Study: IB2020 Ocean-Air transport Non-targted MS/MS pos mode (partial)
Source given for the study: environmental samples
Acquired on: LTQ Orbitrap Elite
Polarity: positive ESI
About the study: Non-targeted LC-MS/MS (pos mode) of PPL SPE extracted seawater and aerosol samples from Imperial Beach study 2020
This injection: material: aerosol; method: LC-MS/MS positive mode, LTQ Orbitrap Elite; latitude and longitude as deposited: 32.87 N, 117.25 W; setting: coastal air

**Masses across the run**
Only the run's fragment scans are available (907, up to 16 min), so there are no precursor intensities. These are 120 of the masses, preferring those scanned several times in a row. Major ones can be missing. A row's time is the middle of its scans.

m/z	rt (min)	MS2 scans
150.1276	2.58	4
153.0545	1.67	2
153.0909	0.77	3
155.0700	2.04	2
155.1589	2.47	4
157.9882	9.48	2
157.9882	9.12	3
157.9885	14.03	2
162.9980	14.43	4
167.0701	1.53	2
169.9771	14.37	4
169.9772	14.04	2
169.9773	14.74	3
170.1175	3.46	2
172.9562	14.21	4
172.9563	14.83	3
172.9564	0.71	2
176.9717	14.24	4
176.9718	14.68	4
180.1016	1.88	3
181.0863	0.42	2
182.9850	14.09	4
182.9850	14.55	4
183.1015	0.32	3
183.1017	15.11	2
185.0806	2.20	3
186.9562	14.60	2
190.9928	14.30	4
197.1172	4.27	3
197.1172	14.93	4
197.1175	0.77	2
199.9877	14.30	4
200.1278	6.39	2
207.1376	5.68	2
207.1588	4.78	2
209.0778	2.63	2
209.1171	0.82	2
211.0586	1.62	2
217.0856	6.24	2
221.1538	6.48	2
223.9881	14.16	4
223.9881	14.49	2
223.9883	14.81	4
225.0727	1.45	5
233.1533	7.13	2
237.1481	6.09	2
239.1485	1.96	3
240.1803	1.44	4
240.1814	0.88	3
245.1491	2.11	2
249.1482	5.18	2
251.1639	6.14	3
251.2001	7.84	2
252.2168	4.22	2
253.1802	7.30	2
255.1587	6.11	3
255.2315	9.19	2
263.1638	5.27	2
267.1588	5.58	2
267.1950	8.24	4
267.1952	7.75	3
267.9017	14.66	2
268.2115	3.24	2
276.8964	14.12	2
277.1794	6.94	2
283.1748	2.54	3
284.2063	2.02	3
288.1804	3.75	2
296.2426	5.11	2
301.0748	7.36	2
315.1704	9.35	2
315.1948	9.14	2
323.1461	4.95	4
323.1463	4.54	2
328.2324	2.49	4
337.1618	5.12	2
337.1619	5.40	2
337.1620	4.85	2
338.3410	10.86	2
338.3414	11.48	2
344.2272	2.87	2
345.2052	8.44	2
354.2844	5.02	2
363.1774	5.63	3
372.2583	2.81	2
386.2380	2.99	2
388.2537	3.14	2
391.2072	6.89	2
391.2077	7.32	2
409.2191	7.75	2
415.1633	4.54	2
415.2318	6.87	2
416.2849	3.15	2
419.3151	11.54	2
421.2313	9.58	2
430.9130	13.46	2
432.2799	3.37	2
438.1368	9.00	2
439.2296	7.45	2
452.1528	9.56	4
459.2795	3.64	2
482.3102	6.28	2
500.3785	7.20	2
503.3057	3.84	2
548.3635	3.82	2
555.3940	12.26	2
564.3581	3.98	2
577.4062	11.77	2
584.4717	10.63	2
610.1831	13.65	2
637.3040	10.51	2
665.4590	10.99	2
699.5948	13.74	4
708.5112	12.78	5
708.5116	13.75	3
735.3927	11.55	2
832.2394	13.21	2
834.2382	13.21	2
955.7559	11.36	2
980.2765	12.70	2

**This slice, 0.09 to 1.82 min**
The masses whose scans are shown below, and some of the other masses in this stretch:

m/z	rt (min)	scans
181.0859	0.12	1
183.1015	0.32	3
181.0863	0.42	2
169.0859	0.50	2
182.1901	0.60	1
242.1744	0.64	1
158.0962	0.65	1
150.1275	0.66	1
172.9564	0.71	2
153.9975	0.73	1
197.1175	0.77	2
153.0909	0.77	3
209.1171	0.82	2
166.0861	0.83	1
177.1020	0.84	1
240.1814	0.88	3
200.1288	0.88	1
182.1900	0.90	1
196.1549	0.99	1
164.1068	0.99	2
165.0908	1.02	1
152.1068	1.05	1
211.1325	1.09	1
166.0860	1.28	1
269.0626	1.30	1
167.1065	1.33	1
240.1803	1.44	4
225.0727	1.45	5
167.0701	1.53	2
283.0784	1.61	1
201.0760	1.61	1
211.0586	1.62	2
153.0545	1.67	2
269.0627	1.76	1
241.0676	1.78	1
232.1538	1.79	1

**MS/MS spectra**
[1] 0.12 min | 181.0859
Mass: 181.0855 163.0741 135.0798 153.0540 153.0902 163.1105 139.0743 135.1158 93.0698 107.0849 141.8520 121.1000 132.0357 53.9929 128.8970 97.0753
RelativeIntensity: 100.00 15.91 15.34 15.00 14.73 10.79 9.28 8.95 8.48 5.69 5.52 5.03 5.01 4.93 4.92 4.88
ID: Ion formula C10H13O3+; adduct and structure open. Confidence 1.00.
Fragment ions: 181.0855: C10H13O3+ precursor | 163.0741: C10H11O2+ | 153.0902: C9H13O2+ | 153.0540: C8H9O3+ | 139.0743: C8H11O2+ | 135.0798: C9H11O+ | 107.0849: C8H11+ | 93.0698: C7H9+

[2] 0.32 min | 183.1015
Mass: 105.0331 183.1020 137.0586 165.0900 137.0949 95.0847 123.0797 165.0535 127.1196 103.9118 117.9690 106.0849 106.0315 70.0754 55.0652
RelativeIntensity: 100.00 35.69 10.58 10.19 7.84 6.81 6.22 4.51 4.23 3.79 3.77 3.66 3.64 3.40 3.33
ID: Ion C10H15O3+, likely [M+H]+ of C10H14O3; structure open. Confidence 0.95.
Fragment ions: 183.1020: C10H15O3+ precursor | 165.0900: C10H13O2+ | 137.0949: C9H13O+ | 137.0586: C8H9O2+ | 123.0797: C8H11O+ | 105.0331: C7H5O+ | 95.0847: C7H11+

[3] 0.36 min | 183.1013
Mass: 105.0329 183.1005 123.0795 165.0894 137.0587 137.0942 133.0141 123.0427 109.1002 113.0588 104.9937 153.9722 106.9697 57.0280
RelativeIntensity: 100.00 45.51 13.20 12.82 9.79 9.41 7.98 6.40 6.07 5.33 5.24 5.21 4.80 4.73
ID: Ion C10H15O3+, likely [M+H]+ of C10H14O3; structure open. Confidence 0.95.
Fragment ions: 183.1005: C10H15O3+ precursor | 137.0587: C8H9O2+ | 123.0795: C8H11O+ | 113.0588: C6H9O2+ | 109.1002: C8H13+ | 105.0329: C7H5O+

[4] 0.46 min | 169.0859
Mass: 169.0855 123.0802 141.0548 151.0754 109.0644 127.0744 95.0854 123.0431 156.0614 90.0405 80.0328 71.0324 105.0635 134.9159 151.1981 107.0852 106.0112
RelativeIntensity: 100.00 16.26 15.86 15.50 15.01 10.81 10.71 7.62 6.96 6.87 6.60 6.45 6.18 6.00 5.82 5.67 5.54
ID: Ion formula C9H13O3+; adduct and structure open. Confidence 0.99.
Ranked candidates for C9H12O3 [M+H]+: 0.11 4-methyl-2-oxaspiro[4.4]nonane-1,9-dione, CC1COC(=O)C12CCCC2=O | 0.89 none of these
Fragment ions: 169.0855: C9H13O3+ precursor | 151.0754: C9H11O2+ | 141.0548: C7H9O3+ | 127.0744: C7H11O2+ | 123.0802: C8H11O+ | 123.0431: C7H7O2+ | 109.0644: C7H9O+ | 107.0852: C8H11+ | 95.0854: C7H11+

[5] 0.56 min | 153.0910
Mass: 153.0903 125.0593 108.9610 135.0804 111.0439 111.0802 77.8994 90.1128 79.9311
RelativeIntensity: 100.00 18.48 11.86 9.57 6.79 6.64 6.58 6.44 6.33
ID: Ion formula C9H13O2+; adduct and structure open. Confidence 0.94.
Ranked candidates for C9H12O2 [M+H]+: 0.12 2,3,4,6,7,8-hexahydrochromen-5-one, O=C1CCCC2=C1CCCO2 | 0.05 7-ethoxycyclohepta-1,3,6-trien-1-ol, CCOC1=CCC=CC=C1O | 0.04 4-cyclopentyl-1,2-dioxine, C1=CC(C2CCCC2)=COO1 | 0.79 none of these
Fragment ions: 153.0903: C9H13O2+ precursor | 135.0804: C9H11O+ | 125.0593: C7H9O2+ | 111.0802: C7H11O+ | 111.0439: C6H7O2+

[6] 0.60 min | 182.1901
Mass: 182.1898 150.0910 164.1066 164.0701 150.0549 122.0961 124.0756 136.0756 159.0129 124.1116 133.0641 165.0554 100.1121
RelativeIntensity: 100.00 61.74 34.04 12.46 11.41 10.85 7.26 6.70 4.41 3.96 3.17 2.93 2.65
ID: Ion formula probably C12H24N+. This spectrum alone may not be enough to confirm it.

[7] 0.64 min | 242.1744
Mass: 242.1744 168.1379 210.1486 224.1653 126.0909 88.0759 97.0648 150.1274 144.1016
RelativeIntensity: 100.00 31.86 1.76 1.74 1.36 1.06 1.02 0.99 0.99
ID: Ion C13H24NO3+, likely [M+H]+ of C13H23NO3; structure open. Confidence 0.94.
Fragment ions: 242.1744: C13H24NO3+ precursor | 210.1486: C12H20NO2+ | 168.1379: C10H18NO+ | 126.0909: C7H12NO+

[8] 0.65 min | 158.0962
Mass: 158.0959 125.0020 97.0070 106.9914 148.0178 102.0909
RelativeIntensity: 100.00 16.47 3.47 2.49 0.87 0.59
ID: Ion formula probably C11H12N+. This ion alone may not settle the call.

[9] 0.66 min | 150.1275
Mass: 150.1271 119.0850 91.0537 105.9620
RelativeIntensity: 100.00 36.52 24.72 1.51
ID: Ion formula C10H16N+; adduct and structure open. Confidence 1.00. Likely class: Benzene and substituted derivatives.
Fragment ions: 150.1271: C10H16N+ precursor | 119.0850: C9H11+ | 91.0537: C7H7+

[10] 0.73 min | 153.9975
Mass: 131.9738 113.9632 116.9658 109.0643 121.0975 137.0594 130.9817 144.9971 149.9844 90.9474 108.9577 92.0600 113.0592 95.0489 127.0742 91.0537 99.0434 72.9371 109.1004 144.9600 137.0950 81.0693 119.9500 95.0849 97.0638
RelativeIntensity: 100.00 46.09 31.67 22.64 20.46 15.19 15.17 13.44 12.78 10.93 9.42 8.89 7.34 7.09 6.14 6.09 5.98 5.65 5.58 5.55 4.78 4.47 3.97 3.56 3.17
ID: Reads as inorganic or metal-containing ion. This scan alone may not settle the call. Confidence 0.78.

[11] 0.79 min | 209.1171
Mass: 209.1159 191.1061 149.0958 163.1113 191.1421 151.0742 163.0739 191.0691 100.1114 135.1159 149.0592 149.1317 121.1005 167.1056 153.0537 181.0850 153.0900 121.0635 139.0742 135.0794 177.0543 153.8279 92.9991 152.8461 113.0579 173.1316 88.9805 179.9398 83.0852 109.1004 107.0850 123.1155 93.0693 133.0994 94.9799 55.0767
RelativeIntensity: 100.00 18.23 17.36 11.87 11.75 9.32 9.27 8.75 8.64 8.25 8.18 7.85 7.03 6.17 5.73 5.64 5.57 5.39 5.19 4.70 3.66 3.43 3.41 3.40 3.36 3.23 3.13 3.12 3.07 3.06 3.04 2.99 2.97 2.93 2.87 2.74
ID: Ion formula C12H17O3+; adduct and structure open. Confidence 1.00.
Ranked candidates for C12H16O3 [M+H]+: 0.17 Anisyl butyrate, CCCC(=O)OCc1ccc(OC)cc1 | 0.83 none of these
Fragment ions: 209.1159: C12H17O3+ precursor | 191.1061: C12H15O2+ | 181.0850: C10H13O3+ | 167.1056: C10H15O2+ | 163.1113: C11H15O+ | 153.0900: C9H13O2+ | 153.0537: C8H9O3+ | 151.0742: C9H11O2+ | 149.0958: C10H13O+ | 149.0592: C9H9O2+ | 139.0742: C8H11O2+ | 135.1159: C10H15+ | 135.0794: C9H11O+ | 123.1155: C9H15+ | 121.1005: C9H13+ | 121.0635: C8H9O+ | 109.1004: C8H13+ | 107.0850: C8H11+ | 93.0693: C7H9+ | 83.0852: C6H11+

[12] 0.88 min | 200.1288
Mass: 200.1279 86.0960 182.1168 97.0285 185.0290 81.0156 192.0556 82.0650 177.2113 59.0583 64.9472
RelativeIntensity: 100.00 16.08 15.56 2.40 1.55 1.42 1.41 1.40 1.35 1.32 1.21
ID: Ion formula C10H18NO3+; adduct and structure open. Confidence 0.99.
Fragment ions: 200.1279: C10H18NO3+ precursor | 182.1168: C10H16NO2+ | 97.0285: C5H5O2+ | 86.0960: C5H12N+ | 82.0650: C5H8N+

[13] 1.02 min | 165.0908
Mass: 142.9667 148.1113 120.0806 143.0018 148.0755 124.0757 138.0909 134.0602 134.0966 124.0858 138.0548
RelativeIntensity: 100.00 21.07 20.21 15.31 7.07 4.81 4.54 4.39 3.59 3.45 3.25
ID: Small ions: 120.0806 C8H10N+. Commonly read as 120.0806 (phenylalanine immonium), though other structures fit. Formula: undetermined. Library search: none.

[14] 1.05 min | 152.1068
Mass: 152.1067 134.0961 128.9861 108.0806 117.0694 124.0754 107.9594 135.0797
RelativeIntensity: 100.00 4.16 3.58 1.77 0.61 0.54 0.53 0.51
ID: Ion C9H14NO+, likely [M+H]+ of C9H13NO; structure open. Confidence 0.75.
Ranked candidates for C9H13NO [M+H]+: 0.17 Cathine, CC(N)C(O)c1ccccc1 | 0.03 2-(2-methylanilino)ethanol, Cc1ccccc1NCCO | 0.80 none of these
Fragment ions: 152.1067: C9H14NO+ precursor | 135.0797: C9H11O+ | 134.0961: C9H12N+ | 124.0754: C7H10NO+ | 117.0694: C9H9+ | 108.0806: C7H10N+

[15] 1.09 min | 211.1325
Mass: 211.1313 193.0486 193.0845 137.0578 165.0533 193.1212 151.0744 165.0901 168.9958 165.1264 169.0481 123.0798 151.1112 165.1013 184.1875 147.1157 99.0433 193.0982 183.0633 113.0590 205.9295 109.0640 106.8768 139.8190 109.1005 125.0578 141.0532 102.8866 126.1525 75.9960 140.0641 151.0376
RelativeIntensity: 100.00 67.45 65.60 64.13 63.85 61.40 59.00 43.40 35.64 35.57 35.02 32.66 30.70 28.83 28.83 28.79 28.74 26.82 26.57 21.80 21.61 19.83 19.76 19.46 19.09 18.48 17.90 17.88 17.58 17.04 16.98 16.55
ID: Ion formula C12H19O3+; adduct and structure open.

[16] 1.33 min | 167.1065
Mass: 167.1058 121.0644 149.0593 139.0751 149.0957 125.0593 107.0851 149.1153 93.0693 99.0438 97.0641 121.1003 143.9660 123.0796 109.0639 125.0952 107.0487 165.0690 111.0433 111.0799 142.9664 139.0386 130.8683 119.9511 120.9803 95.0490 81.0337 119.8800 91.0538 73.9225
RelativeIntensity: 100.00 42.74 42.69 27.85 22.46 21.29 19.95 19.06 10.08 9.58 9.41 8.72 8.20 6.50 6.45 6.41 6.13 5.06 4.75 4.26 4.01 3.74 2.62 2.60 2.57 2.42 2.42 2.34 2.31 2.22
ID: Ion C10H15O2+, likely [M+H]+ of C10H14O2; structure open. Confidence 0.93.
Ranked candidates for C10H14O2 [M+H]+: 0.05 Camphorquinone, CC12CCC(C(=O)C1=O)C2(C)C | 0.04 Oxocamphor, CC1(C)C2CCC1(C=O)C(=O)C2 | 0.04 C=C(C)C1CC(=O)C2(C)OC2C1 | 0.03 6a-hydroxy-3,6-dimethyl-1,3,3a,4-tetrahydropentalen-2-one, CC1=CCC2C(C)C(=O)CC12O | 0.84 none of these
Fragment ions: 167.1058: C10H15O2+ precursor | 149.0957: C10H13O+ | 139.0751: C8H11O2+ | 125.0952: C8H13O+ | 125.0593: C7H9O2+ | 123.0796: C8H11O+ | 121.1003: C9H13+ | 121.0644: C8H9O+ | 111.0799: C7H11O+ | 111.0433: C6H7O2+ | 109.0639: C7H9O+ | 107.0851: C8H11+ | 107.0487: C7H7O+ | 99.0438: C5H7O2+ | 97.0641: C6H9O+ | 95.0490: C6H7O+ | 93.0693: C7H9+ | 91.0538: C7H7+ | 81.0337: C5H5O+

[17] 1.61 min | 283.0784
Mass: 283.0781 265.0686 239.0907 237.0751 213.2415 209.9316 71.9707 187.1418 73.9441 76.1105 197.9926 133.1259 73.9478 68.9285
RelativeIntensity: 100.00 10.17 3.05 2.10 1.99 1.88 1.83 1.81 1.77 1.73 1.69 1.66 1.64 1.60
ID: Ion formula probably C11H16NaO7+. This scan alone may not settle the call.

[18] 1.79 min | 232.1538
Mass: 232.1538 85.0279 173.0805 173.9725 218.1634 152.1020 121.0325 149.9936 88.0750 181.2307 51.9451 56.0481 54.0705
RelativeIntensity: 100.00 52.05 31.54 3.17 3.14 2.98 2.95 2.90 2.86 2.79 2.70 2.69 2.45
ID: Ion formula C11H22NO4+; adduct and structure open. Confidence 0.99.
Fragment ions: 232.1538: C11H22NO4+ precursor | 173.0805: C8H13O4+ | 88.0750: C4H10NO+ | 85.0279: C4H5O2+

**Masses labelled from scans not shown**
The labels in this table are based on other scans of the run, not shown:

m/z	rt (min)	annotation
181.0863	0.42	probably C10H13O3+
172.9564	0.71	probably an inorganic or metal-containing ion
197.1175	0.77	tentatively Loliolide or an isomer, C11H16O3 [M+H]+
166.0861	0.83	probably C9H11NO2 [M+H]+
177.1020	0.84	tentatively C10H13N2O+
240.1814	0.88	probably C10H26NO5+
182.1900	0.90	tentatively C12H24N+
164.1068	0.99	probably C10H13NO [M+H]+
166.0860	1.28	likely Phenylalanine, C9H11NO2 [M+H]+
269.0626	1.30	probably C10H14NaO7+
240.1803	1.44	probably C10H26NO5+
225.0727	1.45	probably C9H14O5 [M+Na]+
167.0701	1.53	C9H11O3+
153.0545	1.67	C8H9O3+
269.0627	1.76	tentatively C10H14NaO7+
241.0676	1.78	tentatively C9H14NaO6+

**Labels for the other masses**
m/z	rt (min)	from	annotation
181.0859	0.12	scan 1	C10H13O3+
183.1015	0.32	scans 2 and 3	probably C10H14O3 [M+H]+
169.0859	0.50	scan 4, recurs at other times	C9H13O3+ (perhaps background, or a peak's tail)
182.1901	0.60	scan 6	tentatively C12H24N+
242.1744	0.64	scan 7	probably C13H23NO3 [M+H]+
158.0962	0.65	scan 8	tentatively C11H12N+
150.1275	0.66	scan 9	C10H16N+
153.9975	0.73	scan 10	probably an inorganic or metal-containing ion
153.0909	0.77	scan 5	C9H13O2+
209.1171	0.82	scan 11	C12H17O3+
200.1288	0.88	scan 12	C10H18NO3+
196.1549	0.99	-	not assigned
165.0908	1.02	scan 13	not assigned
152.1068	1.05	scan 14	probably C9H13NO [M+H]+
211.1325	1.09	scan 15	probably C12H19O3+
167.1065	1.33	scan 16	probably C10H14O2 [M+H]+
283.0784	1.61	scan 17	tentatively C11H16NaO7+
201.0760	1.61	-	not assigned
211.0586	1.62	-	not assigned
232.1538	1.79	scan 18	C11H22NO4+